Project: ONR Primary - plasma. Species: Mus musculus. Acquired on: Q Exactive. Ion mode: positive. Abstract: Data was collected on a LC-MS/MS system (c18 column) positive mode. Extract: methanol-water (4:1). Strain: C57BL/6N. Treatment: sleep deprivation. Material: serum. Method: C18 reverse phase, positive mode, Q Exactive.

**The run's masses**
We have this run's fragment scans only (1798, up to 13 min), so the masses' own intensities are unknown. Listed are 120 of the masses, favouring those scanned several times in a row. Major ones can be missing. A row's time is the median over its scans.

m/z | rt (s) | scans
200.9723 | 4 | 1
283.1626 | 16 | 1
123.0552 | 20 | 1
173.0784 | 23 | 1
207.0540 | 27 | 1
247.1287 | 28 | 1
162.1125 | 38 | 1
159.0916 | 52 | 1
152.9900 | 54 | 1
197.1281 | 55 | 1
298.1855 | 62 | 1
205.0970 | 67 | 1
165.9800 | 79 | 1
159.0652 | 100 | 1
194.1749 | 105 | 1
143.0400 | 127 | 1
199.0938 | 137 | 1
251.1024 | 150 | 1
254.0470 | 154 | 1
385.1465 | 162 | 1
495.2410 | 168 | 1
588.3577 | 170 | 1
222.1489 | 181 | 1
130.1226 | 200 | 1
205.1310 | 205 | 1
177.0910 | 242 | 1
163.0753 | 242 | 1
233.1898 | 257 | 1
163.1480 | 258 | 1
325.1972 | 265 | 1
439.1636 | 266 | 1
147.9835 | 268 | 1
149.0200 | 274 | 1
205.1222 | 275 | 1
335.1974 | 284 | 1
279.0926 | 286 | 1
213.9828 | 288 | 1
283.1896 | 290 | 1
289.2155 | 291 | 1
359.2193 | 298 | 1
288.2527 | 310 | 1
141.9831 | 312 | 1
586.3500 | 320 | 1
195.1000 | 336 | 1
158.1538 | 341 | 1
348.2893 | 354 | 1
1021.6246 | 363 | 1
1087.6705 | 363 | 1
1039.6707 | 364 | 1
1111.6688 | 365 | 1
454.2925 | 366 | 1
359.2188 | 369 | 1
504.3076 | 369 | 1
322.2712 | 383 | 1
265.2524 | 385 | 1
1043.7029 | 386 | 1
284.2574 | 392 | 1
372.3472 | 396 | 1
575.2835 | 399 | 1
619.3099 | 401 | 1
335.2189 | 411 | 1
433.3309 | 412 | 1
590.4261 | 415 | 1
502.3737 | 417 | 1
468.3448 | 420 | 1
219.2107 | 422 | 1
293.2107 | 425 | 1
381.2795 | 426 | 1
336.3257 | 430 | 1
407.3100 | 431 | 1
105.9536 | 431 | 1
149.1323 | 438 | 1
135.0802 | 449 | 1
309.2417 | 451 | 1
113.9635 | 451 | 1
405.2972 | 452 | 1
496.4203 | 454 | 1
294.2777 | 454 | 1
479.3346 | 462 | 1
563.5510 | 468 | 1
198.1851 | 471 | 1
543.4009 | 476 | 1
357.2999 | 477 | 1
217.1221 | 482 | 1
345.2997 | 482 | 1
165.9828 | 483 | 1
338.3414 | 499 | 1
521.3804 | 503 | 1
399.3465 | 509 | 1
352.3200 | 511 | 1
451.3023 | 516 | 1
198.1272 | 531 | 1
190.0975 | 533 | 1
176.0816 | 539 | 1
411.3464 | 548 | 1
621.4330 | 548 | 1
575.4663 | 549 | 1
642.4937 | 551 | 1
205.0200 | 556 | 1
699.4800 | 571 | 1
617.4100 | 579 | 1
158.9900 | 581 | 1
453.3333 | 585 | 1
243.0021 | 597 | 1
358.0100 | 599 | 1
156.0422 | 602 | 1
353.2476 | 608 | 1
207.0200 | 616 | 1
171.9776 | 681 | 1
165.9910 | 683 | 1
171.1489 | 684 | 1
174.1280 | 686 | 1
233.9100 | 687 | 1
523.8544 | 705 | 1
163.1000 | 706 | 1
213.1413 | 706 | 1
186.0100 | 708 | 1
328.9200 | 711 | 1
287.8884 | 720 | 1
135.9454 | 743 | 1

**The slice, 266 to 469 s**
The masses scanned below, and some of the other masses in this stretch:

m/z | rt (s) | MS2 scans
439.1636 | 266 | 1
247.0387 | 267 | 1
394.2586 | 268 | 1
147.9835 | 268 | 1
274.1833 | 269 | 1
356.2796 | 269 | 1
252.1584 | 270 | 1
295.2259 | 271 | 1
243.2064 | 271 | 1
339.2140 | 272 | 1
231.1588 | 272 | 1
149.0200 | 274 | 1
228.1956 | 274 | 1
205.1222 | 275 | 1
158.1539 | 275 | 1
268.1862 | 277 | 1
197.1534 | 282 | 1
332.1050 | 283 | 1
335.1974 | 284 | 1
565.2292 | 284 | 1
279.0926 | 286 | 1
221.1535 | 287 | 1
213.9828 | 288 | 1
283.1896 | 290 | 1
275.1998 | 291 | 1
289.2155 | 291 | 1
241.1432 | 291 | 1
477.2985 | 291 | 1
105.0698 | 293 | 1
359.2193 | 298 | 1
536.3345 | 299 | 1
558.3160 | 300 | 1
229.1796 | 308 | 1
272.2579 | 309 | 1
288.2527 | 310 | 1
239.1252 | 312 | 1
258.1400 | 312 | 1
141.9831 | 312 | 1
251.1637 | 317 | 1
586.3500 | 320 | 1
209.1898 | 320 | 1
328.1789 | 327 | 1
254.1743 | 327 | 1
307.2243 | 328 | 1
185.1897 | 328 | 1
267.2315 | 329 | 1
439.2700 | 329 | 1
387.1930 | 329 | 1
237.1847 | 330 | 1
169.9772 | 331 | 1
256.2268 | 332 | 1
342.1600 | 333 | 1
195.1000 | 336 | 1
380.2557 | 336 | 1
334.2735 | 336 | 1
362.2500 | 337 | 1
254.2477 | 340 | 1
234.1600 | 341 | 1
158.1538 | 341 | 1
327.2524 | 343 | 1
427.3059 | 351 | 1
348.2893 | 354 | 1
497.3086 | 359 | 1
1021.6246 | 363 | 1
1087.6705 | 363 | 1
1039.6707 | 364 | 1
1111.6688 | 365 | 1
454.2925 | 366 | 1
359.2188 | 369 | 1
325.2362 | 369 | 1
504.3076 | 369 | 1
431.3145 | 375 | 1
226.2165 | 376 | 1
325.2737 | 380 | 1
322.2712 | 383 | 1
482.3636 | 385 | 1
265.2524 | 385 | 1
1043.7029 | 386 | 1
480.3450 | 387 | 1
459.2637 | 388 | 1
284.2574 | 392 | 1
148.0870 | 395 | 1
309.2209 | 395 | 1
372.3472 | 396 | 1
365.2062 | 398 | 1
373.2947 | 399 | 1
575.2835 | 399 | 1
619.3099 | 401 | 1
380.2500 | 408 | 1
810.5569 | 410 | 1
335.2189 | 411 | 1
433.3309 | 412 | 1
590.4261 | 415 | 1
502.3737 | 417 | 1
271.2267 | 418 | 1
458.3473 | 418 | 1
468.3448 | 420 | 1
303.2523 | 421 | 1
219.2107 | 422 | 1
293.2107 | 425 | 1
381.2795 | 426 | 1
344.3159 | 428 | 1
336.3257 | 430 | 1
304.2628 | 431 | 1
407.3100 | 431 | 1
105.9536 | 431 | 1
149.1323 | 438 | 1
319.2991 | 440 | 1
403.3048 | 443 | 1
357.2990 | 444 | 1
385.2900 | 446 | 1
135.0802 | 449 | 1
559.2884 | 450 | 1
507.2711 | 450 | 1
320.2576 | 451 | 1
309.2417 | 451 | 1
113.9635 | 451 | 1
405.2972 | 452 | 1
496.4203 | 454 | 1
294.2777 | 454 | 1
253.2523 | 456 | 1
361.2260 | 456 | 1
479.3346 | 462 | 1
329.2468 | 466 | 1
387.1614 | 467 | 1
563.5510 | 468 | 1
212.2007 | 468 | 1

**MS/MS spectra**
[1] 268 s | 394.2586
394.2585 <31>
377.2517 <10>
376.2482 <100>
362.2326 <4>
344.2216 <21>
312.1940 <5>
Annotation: Ion C22H36NO5+, likely [M+H]+ of C22H35NO5; structure open. (p = 0.99). Likely class: Prenol lipids.
Fragment ions:
  394.2585: C22H36NO5+ precursor
  376.2482: C22H34NO4+ (loss of H2O)
  362.2326: C21H32NO4+ (loss of CH4O)
  344.2216: C21H30NO3+

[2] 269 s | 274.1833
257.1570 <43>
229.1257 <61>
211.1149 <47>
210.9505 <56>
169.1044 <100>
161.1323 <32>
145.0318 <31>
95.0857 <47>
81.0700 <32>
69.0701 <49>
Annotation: The ion is C14H28NO2S+. (p = 0.93).
Fragment ions:
  257.1570: C14H25O2S+ (loss of NH3)
  229.1257: C12H21O2S+ (loss of C2H7N)
  211.1149: C12H19OS+
  169.1044: C10H17S+
  161.1323: C12H17+
  145.0318: C6H9O2S+
  95.0857: C7H11+
  81.0700: C6H9+
  69.0701: C5H9+

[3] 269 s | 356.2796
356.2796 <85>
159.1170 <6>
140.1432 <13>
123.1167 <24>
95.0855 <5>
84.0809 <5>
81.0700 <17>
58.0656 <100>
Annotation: The ion is C20H38NO4+. (p = 1.00). Likely class: Fatty Acyls.
Fragment ions:
  356.2796: C20H38NO4+ precursor
  159.1170: C12H15+
  140.1432: C9H18N+
  123.1167: C9H15+
  95.0855: C7H11+
  84.0809: C5H10N+
  81.0700: C6H9+
  58.0656: C3H8N+

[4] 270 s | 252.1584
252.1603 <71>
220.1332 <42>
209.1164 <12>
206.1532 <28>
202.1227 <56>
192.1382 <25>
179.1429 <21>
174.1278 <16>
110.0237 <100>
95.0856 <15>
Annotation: Best formula C14H21NO3 as [M+H]+; not identified further.
Fragment ions:
  252.1603: C14H22NO3+ precursor
  220.1332: C13H18NO2+ (loss of CH4O)
  209.1164: C12H17O3+ (loss of C2H5N)
  206.1532: C13H20NO+ (loss of CH2O2)
  202.1227: C13H16NO+
  192.1382: C12H18NO+ (loss of C2H4O2)
  179.1429: C12H19O+ (loss of C2H3NO2)
  174.1278: C12H16N+ (loss of C2H6O3)
  110.0237: C5H4NO2+
  95.0856: C7H11+

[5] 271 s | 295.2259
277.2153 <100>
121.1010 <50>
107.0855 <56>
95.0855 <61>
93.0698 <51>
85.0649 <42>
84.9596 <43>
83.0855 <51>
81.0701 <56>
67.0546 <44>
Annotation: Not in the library, but it fragments like FA 18:4 offset by +18.0106 = +H2O. Ion formula C18H31O3+. Treat the relationship as a lead only.
Fragment ions:
  277.2153: C18H29O2+ (loss of H2O)
  121.1010: C9H13+
  107.0855: C8H11+
  95.0855: C7H11+
  93.0698: C7H9+
  85.0649: C5H9O+
  83.0855: C6H11+
  81.0701: C6H9+
  67.0546: C5H7+

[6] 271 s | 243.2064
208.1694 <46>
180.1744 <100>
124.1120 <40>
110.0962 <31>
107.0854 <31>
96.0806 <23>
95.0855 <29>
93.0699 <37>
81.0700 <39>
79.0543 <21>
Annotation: Ion C13H27N2O2+, likely [M+NH4]+ of C13H23NO2; structure open. (p = 0.73).
Fragment ions:
  208.1694: C13H22NO+ (loss of H2O + NH3)
  180.1744: C12H22N+ (loss of CH5NO2)
  124.1120: C8H14N+
  110.0962: C7H12N+
  107.0854: C8H11+
  96.0806: C6H10N+
  95.0855: C7H11+
  93.0699: C7H9+
  81.0700: C6H9+
  79.0543: C6H7+
Structure candidates for C13H23NO2 [M+NH4]+, most likely first:
  12-cyanododecanoic acid, N#CCCCCCCCCCCCC(=O)O: 0.32
  none of these: 0.68

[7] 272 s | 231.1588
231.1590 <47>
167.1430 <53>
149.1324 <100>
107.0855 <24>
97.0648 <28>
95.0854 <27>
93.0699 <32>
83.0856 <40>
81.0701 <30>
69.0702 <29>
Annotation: Level 2: Dodecanedioic acid | C12H22O4 | [M+H]+ | O=C(O)CCCCCCCCCCC(=O)O Chain isomers are possible.
Fragment ions:
  231.1590: C12H23O4+ precursor
  167.1430: C11H19O+ (loss of CH2O2 + H2O)
  149.1324: C11H17+
  107.0855: C8H11+
  97.0648: C6H9O+
  95.0854: C7H11+
  93.0699: C7H9+
  83.0856: C6H11+
  81.0701: C6H9+
  69.0702: C5H9+

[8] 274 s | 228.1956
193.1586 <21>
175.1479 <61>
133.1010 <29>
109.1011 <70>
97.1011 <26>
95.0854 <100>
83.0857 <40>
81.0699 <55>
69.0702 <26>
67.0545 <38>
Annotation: The ion is C13H26NO2+. (p = 1.00). Likely class: Fatty Acyls.
Fragment ions:
  193.1586: C13H21O+ (loss of H2O + NH3)
  175.1479: C13H19+ (loss of 2 H2O + NH3)
  133.1010: C10H13+
  109.1011: C8H13+
  97.1011: C7H13+
  95.0854: C7H11+
  83.0857: C6H11+
  81.0699: C6H9+
  69.0702: C5H9+
  67.0545: C5H7+

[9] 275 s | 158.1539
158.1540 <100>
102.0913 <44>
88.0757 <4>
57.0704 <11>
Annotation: The ion is C9H20NO+. (p = 1.00).
Fragment ions:
  158.1540: C9H20NO+ precursor
  102.0913: C5H12NO+ (loss of C4H8)
  88.0757: C4H10NO+ (loss of C5H10)
  57.0704: C4H9+

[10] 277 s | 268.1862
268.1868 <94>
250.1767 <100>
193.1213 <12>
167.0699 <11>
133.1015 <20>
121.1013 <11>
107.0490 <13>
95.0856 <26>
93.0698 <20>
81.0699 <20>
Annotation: Ion C10H26N3O5+; neutral C10H25N3O5, RDBE 0; structure open.
Fragment ions:
  268.1868: C10H26N3O5+ precursor
  250.1767: C10H24N3O4+ (loss of H2O)
  121.1013: C9H13+
  107.0490: C7H7O+
  95.0856: C7H11+
  93.0698: C7H9+
  81.0699: C6H9+

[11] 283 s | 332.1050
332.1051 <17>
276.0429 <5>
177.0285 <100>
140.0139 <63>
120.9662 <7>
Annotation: Best ion formula, uncertain: C12H24NNaO4PS+. (p = 0.52).
Fragment ions:
  332.1051: C12H24NNaO4PS+ precursor
  276.0429: C8H16NNaO4PS+ (loss of C4H8)
  177.0285: C4H11NaO4P+

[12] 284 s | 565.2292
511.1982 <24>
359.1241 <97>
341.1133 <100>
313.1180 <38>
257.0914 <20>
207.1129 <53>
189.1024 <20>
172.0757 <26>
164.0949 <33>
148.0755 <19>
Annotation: Level 4: C32H31F3N2O4 | [M+H]+.
Fragment ions:
  511.1982: C32H26F3N2O+ (loss of 3 H2O)
  313.1180: C17H17N2O4+
  257.0914: C14H13N2O3+
  172.0757: C11H10NO+
  148.0755: C9H10NO+

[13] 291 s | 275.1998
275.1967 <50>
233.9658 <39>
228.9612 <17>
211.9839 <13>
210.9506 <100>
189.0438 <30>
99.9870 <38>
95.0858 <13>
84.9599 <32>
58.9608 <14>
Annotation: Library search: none. Formula: undetermined. Small ions: 95.0858 C7H11+.

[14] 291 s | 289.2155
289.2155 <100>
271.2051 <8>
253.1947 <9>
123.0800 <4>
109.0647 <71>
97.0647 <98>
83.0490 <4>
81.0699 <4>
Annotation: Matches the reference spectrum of Testosterone. Formula C19H28O2, ion [M+H]+, structure CC12CCC(=O)C=C1CCC1C2CCC2(C)C(O)CCC12. Compound class: Lipids and lipid-like molecules > Steroids and steroid derivatives.
Fragment ions:
  289.2155: C19H29O2+ precursor
  271.2051: C19H27O+ (loss of H2O)
  253.1947: C19H25+ (loss of 2 H2O)
  123.0800: C8H11O+
  109.0647: C7H9O+
  97.0647: C6H9O+
  83.0490: C5H7O+
  81.0699: C6H9+

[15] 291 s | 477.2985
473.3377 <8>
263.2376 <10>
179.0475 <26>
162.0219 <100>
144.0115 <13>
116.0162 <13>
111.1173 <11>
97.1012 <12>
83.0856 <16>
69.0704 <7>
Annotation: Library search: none. Formula: undetermined. Small ions: 111.1173 C8H15+, 97.1012 C7H13+, 83.0856 C6H11+, 69.0704 C5H9+.

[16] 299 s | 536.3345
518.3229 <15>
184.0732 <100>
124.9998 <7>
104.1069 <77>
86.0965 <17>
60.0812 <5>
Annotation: A weak lead: LPC 18:2;O, C26H50NO8P, [M+H]+. (p = 0.95).
Fragment ions:
  518.3229: C26H49NO7P+ (loss of H2O)
  184.0732: C5H15NO4P+
  124.9998: C2H6O4P+
  104.1069: C5H14NO+
  86.0965: C5H12N+
  60.0812: C3H10N+

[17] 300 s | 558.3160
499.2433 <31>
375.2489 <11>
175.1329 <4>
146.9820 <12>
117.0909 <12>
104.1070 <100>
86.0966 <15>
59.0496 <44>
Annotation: Elutes with scan 16, and together they fit one molecule, C26H50NO8P, as [M+H]+ there and [M+Na]+ here. That would make the ion C26H50NNaO8P+.
Fragment ions:
  499.2433: C23H41NaO8P+ (loss of C3H9N)
  175.1329: C9H19O3+
  146.9820: C2H5NaO4P+
  117.0909: C6H13O2+
  104.1070: C5H14NO+
  86.0966: C5H12N+
  59.0496: C3H7O+

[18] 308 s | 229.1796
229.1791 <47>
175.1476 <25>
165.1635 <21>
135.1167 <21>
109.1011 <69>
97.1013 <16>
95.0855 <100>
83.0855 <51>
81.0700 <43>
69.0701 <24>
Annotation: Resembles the [M+H]+ spectrum of FA 18:2;O (m/z 297.2424); the precursor differs by -C5H8. Ion C13H25O3+, neutral C13H24O3. The formula is firmer than the structure.
Fragment ions:
  229.1791: C13H25O3+ precursor
  175.1476: C13H19+ (loss of 3 H2O)
  135.1167: C10H15+
  109.1011: C8H13+
  97.1013: C7H13+
  95.0855: C7H11+
  83.0855: C6H11+
  81.0700: C6H9+
  69.0701: C5H9+

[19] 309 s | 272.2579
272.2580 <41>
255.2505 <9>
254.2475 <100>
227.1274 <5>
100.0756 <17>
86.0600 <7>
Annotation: Ion C16H34NO2+, likely [M+H]+ of C16H33NO2; structure open. (p = 0.80).
Fragment ions:
  272.2580: C16H34NO2+ precursor
  254.2475: C16H32NO+ (loss of H2O)
  100.0756: C5H10NO+
  86.0600: C4H8NO+
Structure candidates for C16H33NO2 [M+H]+, most likely first:
  CCCCCCCCCCCCN1CCOC(O)C1 (in silico): 0.11
  none of these: 0.89

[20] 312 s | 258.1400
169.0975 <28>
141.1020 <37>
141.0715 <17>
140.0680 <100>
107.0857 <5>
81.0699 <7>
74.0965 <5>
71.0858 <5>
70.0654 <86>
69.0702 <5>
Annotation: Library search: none. Formula: undetermined. Small ions: 141.1020 C7H13N2O+.

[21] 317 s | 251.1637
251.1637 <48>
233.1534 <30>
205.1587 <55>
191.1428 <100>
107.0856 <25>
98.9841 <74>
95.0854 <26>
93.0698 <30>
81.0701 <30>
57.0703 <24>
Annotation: The ion is C15H23O3+. (p = 1.00).
Fragment ions:
  251.1637: C15H23O3+ precursor
  233.1534: C15H21O2+ (loss of H2O)
  205.1587: C14H21O+ (loss of CH2O2)
  191.1428: C13H19O+ (loss of C2H4O2)
  107.0856: C8H11+
  95.0854: C7H11+
  93.0698: C7H9+
  81.0701: C6H9+
  57.0703: C4H9+

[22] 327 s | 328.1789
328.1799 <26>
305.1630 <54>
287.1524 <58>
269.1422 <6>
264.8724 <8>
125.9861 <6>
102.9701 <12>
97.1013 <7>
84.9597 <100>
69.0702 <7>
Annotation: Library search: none. Formula: undetermined. Small ions: 97.1013 C7H13+, 69.0702 C5H9+.

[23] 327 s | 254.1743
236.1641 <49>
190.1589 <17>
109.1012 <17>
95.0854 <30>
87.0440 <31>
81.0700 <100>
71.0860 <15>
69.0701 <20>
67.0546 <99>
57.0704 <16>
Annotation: Best ion formula, uncertain: C14H24NO3+. (p = 0.54).
Fragment ions:
  236.1641: C14H22NO2+ (loss of H2O)
  190.1589: C13H20N+ (loss of CH2O2 + H2O)
  109.1012: C8H13+
  95.0854: C7H11+
  87.0440: C4H7O2+
  81.0700: C6H9+
  71.0860: C5H11+
  69.0701: C5H9+
  67.0546: C5H7+
  57.0704: C4H9+

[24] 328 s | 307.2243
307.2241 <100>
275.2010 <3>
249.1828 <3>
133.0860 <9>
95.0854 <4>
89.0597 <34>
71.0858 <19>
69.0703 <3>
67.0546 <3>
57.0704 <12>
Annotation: Best ion formula, uncertain: C17H32NaO3+. This scan alone may not settle the call. (p = 0.69).
Fragment ions:
  307.2241: C17H32NaO3+ precursor
  249.1828: C14H26NaO2+ (loss of C3H6O)
  95.0854: C7H11+
  71.0858: C5H11+
  69.0703: C5H9+
  67.0546: C5H7+
  57.0704: C4H9+

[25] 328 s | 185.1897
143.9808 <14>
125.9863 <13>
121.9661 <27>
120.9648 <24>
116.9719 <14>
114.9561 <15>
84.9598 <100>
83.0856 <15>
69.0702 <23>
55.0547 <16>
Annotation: Best ion formula, uncertain: C12H25O+. Some main peaks are unassigned, so the spectrum may be mixed.

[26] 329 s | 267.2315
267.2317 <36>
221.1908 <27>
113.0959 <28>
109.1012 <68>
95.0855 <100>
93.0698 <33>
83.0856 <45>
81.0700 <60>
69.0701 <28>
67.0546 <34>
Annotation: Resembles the [M+H]+ spectrum of FA 18:1 (m/z 283.2632); the precursor differs by -CH4. Likely C17H30O2, observed as [M+H]+. The formula is firmer than the structure.
Fragment ions:
  267.2317: C17H31O2+ precursor
  113.0959: C7H13O+
  109.1012: C8H13+
  95.0855: C7H11+
  93.0698: C7H9+
  83.0856: C6H11+
  81.0700: C6H9+
  69.0701: C5H9+
  67.0546: C5H7+

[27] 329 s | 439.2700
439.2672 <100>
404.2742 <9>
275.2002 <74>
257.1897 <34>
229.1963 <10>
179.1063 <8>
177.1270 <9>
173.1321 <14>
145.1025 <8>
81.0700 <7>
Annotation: Best ion formula, uncertain: C24H39O7+. (p = 0.78).
Fragment ions:
  439.2672: C24H39O7+ precursor
  275.2002: C18H27O2+
  257.1897: C18H25O+
  179.1063: C11H15O2+
  177.1270: C12H17O+
  173.1321: C13H17+
  81.0700: C6H9+

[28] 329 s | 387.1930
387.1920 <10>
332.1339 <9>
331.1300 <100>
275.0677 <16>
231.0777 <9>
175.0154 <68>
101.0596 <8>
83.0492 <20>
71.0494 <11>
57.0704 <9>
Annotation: Best ion formula, uncertain: C21H27N2O5+. (p = 0.75).
Fragment ions:
  387.1920: C21H27N2O5+ precursor
  331.1300: C17H19N2O5+ (loss of C4H8)
  101.0596: C5H9O2+
  83.0492: C5H7O+
  71.0494: C4H7O+
  57.0704: C4H9+

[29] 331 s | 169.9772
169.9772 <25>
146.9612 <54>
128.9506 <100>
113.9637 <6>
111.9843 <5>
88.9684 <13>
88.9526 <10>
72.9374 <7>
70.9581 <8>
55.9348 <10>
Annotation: Reads as inorganic or metal-containing ion. (p = 0.80)

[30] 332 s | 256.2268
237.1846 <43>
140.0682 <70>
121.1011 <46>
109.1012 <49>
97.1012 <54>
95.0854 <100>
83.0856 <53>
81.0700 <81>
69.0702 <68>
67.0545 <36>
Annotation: Ion C15H30NO2+, likely [M+NH4]+ of C15H26O2; structure open. (p = 0.86).
Fragment ions:
  121.1011: C9H13+
  109.1012: C8H13+
  97.1012: C7H13+
  95.0854: C7H11+
  83.0856: C6H11+
  81.0700: C6H9+
  69.0702: C5H9+
  67.0545: C5H7+

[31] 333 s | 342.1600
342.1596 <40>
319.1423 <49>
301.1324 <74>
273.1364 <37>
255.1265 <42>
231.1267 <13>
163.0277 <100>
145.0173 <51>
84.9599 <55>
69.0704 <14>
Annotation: Reads as metal adduct ion. (p = 0.57)

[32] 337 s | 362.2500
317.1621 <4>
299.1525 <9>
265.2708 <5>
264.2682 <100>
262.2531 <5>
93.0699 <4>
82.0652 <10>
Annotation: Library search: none. Formula candidates: C22H36NOS+ 0.58. If right, neutral C22H35NOS, [M+H]+. Assuming C22H36NOS+: assigned product ions: 264.2682 C18H34N+, 262.2531 C18H32N+, 93.0699 C7H9+, 82.0652 C5H8N+.

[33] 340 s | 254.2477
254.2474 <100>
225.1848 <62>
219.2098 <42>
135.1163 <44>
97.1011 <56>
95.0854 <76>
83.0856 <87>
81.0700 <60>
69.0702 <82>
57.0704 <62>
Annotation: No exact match. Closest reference: FA 18:1 amide ([M+H]+ 282.2791), shifted by -28.0313 (-C2H4). Likely C16H31NO, observed as [M+H]+. Reads as C2H4 fewer (chain two carbons shorter). The link is tentative.
Fragment ions:
  254.2474: C16H32NO+ precursor
  219.2098: C16H27+ (loss of H2O + NH3)
  135.1163: C10H15+
  97.1011: C7H13+
  95.0854: C7H11+
  83.0856: C6H11+
  81.0700: C6H9+
  69.0702: C5H9+
  57.0704: C4H9+

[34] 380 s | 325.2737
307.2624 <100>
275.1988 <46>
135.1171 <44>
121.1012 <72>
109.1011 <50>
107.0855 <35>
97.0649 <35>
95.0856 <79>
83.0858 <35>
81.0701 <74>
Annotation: Level 3: related to FA 18:1, with +C2H2O (+42.0106 Da). So [M+H]+ of C20H36O3. The formula is firmer than the structure.
Fragment ions:
  307.2624: C20H35O2+ (loss of H2O)
  135.1171: C10H15+
  121.1012: C9H13+
  109.1011: C8H13+
  107.0855: C8H11+
  97.0649: C6H9O+
  95.0856: C7H11+
  83.0858: C6H11+
  81.0701: C6H9+

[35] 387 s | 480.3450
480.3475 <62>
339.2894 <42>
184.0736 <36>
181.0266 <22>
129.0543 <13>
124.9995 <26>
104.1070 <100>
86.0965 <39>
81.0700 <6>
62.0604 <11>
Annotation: Ion C24H51NO6P+, likely [M+H]+ of C24H50NO6P; structure open. (p = 0.90). Likely class: Glycerophospholipids.
Fragment ions:
  480.3475: C24H51NO6P+ precursor
  339.2894: C21H39O3+
  184.0736: C5H15NO4P+
  181.0266: C5H10O5P+
  129.0543: C6H9O3+
  124.9995: C2H6O4P+
  104.1070: C5H14NO+
  86.0965: C5H12N+
  81.0700: C6H9+
  62.0604: C2H8NO+

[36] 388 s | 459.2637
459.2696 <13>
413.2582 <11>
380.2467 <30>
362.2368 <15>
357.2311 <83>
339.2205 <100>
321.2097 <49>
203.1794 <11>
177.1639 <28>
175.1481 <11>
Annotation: Level 4: C29H34N2O3 | [M+H]+.
Fragment ions:
  459.2696: C29H35N2O3+ precursor
  413.2582: C28H33N2O+ (loss of CH2O2)
  380.2467: C24H32N2O2+•
  357.2311: C25H29N2+
  339.2205: C22H29NO2+•
  321.2097: C22H27NO+•
  203.1794: C15H23+
  177.1639: C13H21+
  175.1481: C13H19+

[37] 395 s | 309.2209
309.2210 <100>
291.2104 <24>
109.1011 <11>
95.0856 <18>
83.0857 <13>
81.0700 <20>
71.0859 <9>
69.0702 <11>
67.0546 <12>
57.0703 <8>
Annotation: Best ion formula, uncertain: C22H29O+. (p = 0.54).
Fragment ions:
  309.2210: C22H29O+ precursor
  291.2104: C22H27+ (loss of H2O)
  109.1011: C8H13+
  95.0856: C7H11+
  83.0857: C6H11+
  81.0700: C6H9+
  71.0859: C5H11+
  69.0702: C5H9+
  67.0546: C5H7+
  57.0703: C4H9+

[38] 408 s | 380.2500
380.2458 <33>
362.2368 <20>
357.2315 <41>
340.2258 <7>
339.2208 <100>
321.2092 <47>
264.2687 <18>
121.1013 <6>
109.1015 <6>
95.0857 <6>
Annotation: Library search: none. Formula: undetermined. Small ions: 121.1013 C9H13+, 109.1015 C8H13+, 95.0857 C7H11+.

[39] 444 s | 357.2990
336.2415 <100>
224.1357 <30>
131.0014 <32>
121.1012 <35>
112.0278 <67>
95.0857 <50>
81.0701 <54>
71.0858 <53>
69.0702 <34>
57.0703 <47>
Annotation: The ion is C21H41O4+. (p = 0.98).
Fragment ions:
  121.1012: C9H13+
  95.0857: C7H11+
  81.0701: C6H9+
  71.0858: C5H11+
  69.0702: C5H9+
  57.0703: C4H9+

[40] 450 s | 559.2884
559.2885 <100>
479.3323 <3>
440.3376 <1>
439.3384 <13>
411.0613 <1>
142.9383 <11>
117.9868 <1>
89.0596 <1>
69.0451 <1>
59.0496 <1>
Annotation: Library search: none. Formula: undetermined. Precursor loses SO3 to 479.3323. Small ions: 89.0596 C4H9O2+, 69.0451 C3H5N2+, 59.0496 C3H7O+.

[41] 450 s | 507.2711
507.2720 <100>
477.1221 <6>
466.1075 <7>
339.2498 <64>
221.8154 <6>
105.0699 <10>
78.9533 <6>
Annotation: Best ion formula, uncertain: C29H40NaO6+. This ion alone may not settle the call.

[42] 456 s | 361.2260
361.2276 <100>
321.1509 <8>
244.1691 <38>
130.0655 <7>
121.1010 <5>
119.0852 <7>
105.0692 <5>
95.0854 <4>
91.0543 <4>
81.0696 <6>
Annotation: Best ion formula, uncertain: C24H29N2O+. This scan alone may not settle the call. (p = 0.67).
Fragment ions:
  361.2276: C24H29N2O+ precursor
  244.1691: C16H22NO+
  130.0655: C9H8N+
  121.1010: C9H13+
  119.0852: C9H11+
  105.0692: C8H9+
  95.0854: C7H11+
  91.0543: C7H7+
  81.0696: C6H9+
Structure candidates for C24H28N2O [M+H]+, most likely first:
  5,7-ditert-butyl-2-(1H-indol-3-ylmethyl)-1,3-benzoxazole, CC(C)(C)c1cc(C(C)(C)C)c2oc(Cc3c[nH]c4ccccc34)nc2c1: 0.27
  CC(C)(C)c1ccc2c(c1)C1OCCCC1C(c1cccc3[nH]ccc13)N2: 0.03
  none of these: 0.70

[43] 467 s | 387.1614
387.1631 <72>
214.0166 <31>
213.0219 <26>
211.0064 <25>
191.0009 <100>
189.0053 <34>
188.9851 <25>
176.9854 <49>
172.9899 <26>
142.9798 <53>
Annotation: Reads as calcium adduct ion (CaC16H31N2O4S+). (p = 0.79)

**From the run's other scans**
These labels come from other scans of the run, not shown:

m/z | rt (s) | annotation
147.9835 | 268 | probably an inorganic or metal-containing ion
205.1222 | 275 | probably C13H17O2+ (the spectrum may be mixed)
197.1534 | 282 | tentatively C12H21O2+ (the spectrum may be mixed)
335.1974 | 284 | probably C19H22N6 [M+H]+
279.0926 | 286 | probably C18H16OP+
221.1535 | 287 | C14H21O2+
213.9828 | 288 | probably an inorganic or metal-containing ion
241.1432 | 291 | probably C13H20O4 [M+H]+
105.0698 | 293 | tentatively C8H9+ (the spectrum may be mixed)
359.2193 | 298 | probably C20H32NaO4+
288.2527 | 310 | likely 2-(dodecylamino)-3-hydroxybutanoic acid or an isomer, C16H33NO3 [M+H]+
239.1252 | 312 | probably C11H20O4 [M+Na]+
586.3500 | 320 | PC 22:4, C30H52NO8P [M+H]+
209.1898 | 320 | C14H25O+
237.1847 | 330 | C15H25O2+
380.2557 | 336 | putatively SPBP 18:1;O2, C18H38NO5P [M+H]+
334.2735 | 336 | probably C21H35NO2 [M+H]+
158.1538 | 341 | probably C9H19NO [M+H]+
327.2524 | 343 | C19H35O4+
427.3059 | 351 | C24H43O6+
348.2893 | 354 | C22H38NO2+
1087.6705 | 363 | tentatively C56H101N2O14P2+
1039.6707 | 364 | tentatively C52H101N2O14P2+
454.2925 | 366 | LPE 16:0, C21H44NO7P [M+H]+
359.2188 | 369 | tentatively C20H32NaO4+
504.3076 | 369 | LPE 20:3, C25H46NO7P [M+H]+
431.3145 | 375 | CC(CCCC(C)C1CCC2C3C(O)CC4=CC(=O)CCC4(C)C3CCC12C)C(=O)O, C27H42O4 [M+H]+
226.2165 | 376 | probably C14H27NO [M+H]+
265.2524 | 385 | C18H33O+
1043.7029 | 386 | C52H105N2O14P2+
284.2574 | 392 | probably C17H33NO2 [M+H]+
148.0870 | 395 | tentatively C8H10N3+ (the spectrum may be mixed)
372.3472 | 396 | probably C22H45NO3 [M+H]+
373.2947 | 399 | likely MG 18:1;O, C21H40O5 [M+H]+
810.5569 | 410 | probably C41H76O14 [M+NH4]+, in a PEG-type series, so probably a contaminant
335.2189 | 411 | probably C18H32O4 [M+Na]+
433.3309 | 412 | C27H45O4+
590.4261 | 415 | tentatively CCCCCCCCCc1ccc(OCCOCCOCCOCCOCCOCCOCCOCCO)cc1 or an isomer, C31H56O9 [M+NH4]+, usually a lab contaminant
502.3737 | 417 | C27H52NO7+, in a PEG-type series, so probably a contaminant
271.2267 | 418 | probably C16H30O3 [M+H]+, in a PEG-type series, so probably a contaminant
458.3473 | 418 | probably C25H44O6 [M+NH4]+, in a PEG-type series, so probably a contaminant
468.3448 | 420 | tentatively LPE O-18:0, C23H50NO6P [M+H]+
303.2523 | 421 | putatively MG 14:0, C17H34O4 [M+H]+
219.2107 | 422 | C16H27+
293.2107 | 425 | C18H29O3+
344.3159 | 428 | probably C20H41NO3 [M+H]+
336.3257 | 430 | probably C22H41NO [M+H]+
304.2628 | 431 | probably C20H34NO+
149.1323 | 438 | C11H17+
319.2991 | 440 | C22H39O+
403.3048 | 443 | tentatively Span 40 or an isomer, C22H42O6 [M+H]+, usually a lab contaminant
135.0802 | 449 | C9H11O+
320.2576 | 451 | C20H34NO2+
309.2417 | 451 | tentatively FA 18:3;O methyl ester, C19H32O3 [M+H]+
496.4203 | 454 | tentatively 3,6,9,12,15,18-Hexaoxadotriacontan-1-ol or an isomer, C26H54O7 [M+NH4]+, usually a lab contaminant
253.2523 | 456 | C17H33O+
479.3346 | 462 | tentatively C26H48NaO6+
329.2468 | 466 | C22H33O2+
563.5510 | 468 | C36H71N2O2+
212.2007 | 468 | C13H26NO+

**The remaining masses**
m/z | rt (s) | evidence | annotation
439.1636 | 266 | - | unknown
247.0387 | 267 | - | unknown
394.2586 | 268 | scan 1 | probably C22H35NO5 [M+H]+
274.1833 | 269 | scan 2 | C14H28NO2S+
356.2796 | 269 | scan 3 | C20H38NO4+
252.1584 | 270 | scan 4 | probably C14H21NO3 [M+H]+
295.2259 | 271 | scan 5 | C18H31O3+
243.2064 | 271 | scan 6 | probably C13H23NO2 [M+NH4]+
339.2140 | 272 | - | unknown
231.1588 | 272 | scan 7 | putatively Dodecanedioic acid or an isomer, C12H22O4 [M+H]+
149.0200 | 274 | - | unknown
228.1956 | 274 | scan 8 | C13H26NO2+
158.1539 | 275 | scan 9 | C9H20NO+
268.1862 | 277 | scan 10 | C10H26N3O5+
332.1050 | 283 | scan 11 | tentatively C12H24NNaO4PS+
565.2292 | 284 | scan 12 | probably C32H31F3N2O4 [M+H]+
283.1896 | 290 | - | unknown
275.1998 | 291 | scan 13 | unknown
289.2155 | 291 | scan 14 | putatively Testosterone, C19H28O2 [M+H]+
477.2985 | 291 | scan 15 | unknown
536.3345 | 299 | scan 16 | tentatively LPC 18:2;O, C26H50NO8P [M+H]+
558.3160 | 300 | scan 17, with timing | probably [M+Na]+ of the molecule that gives 536.3345 (tentatively LPC 18:2;O)
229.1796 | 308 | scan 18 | probably C13H24O3 [M+H]+
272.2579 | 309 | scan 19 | probably C16H33NO2 [M+H]+
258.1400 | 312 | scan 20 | unknown
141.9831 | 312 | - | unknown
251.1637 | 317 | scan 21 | C15H23O3+
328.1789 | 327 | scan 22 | unknown
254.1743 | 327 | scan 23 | tentatively C14H24NO3+
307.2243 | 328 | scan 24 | tentatively C17H32NaO3+
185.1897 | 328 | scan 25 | tentatively C12H25O+ (the spectrum may be mixed)
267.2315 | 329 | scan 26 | probably C17H30O2 [M+H]+
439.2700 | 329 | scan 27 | tentatively C24H39O7+
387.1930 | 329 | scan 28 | tentatively C21H27N2O5+
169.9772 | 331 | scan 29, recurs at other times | probably an inorganic or metal-containing ion (perhaps background, or a peak's tail)
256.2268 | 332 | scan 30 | probably C15H26O2 [M+NH4]+
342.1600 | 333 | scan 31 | probably a metal adduct ion
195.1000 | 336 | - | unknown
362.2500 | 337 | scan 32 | unknown
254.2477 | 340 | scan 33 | probably C16H31NO [M+H]+
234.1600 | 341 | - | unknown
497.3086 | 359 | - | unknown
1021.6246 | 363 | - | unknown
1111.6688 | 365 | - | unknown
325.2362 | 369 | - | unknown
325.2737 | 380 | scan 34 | probably C20H36O3 [M+H]+
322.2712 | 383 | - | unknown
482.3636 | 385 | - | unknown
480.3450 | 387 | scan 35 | probably C24H50NO6P [M+H]+
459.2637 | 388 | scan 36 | probably C29H34N2O3 [M+H]+
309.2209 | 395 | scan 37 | tentatively C22H29O+
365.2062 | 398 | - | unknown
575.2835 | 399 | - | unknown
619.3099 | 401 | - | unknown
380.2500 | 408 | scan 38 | unknown
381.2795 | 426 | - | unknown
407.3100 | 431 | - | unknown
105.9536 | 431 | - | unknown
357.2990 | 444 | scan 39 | C21H41O4+
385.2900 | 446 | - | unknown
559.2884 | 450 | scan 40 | unknown
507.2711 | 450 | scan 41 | tentatively C29H40NaO6+
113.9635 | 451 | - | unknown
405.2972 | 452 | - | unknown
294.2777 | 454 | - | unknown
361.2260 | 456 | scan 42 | tentatively C24H29N2O+
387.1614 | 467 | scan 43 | probably a calcium adduct ion

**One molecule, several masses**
- At 299 s, 2 masses probably come from one molecule, tentatively LPC 18:2;O (C26H50NO8P): 536.3345 [M+H]+ and 558.3160 [M+Na]+.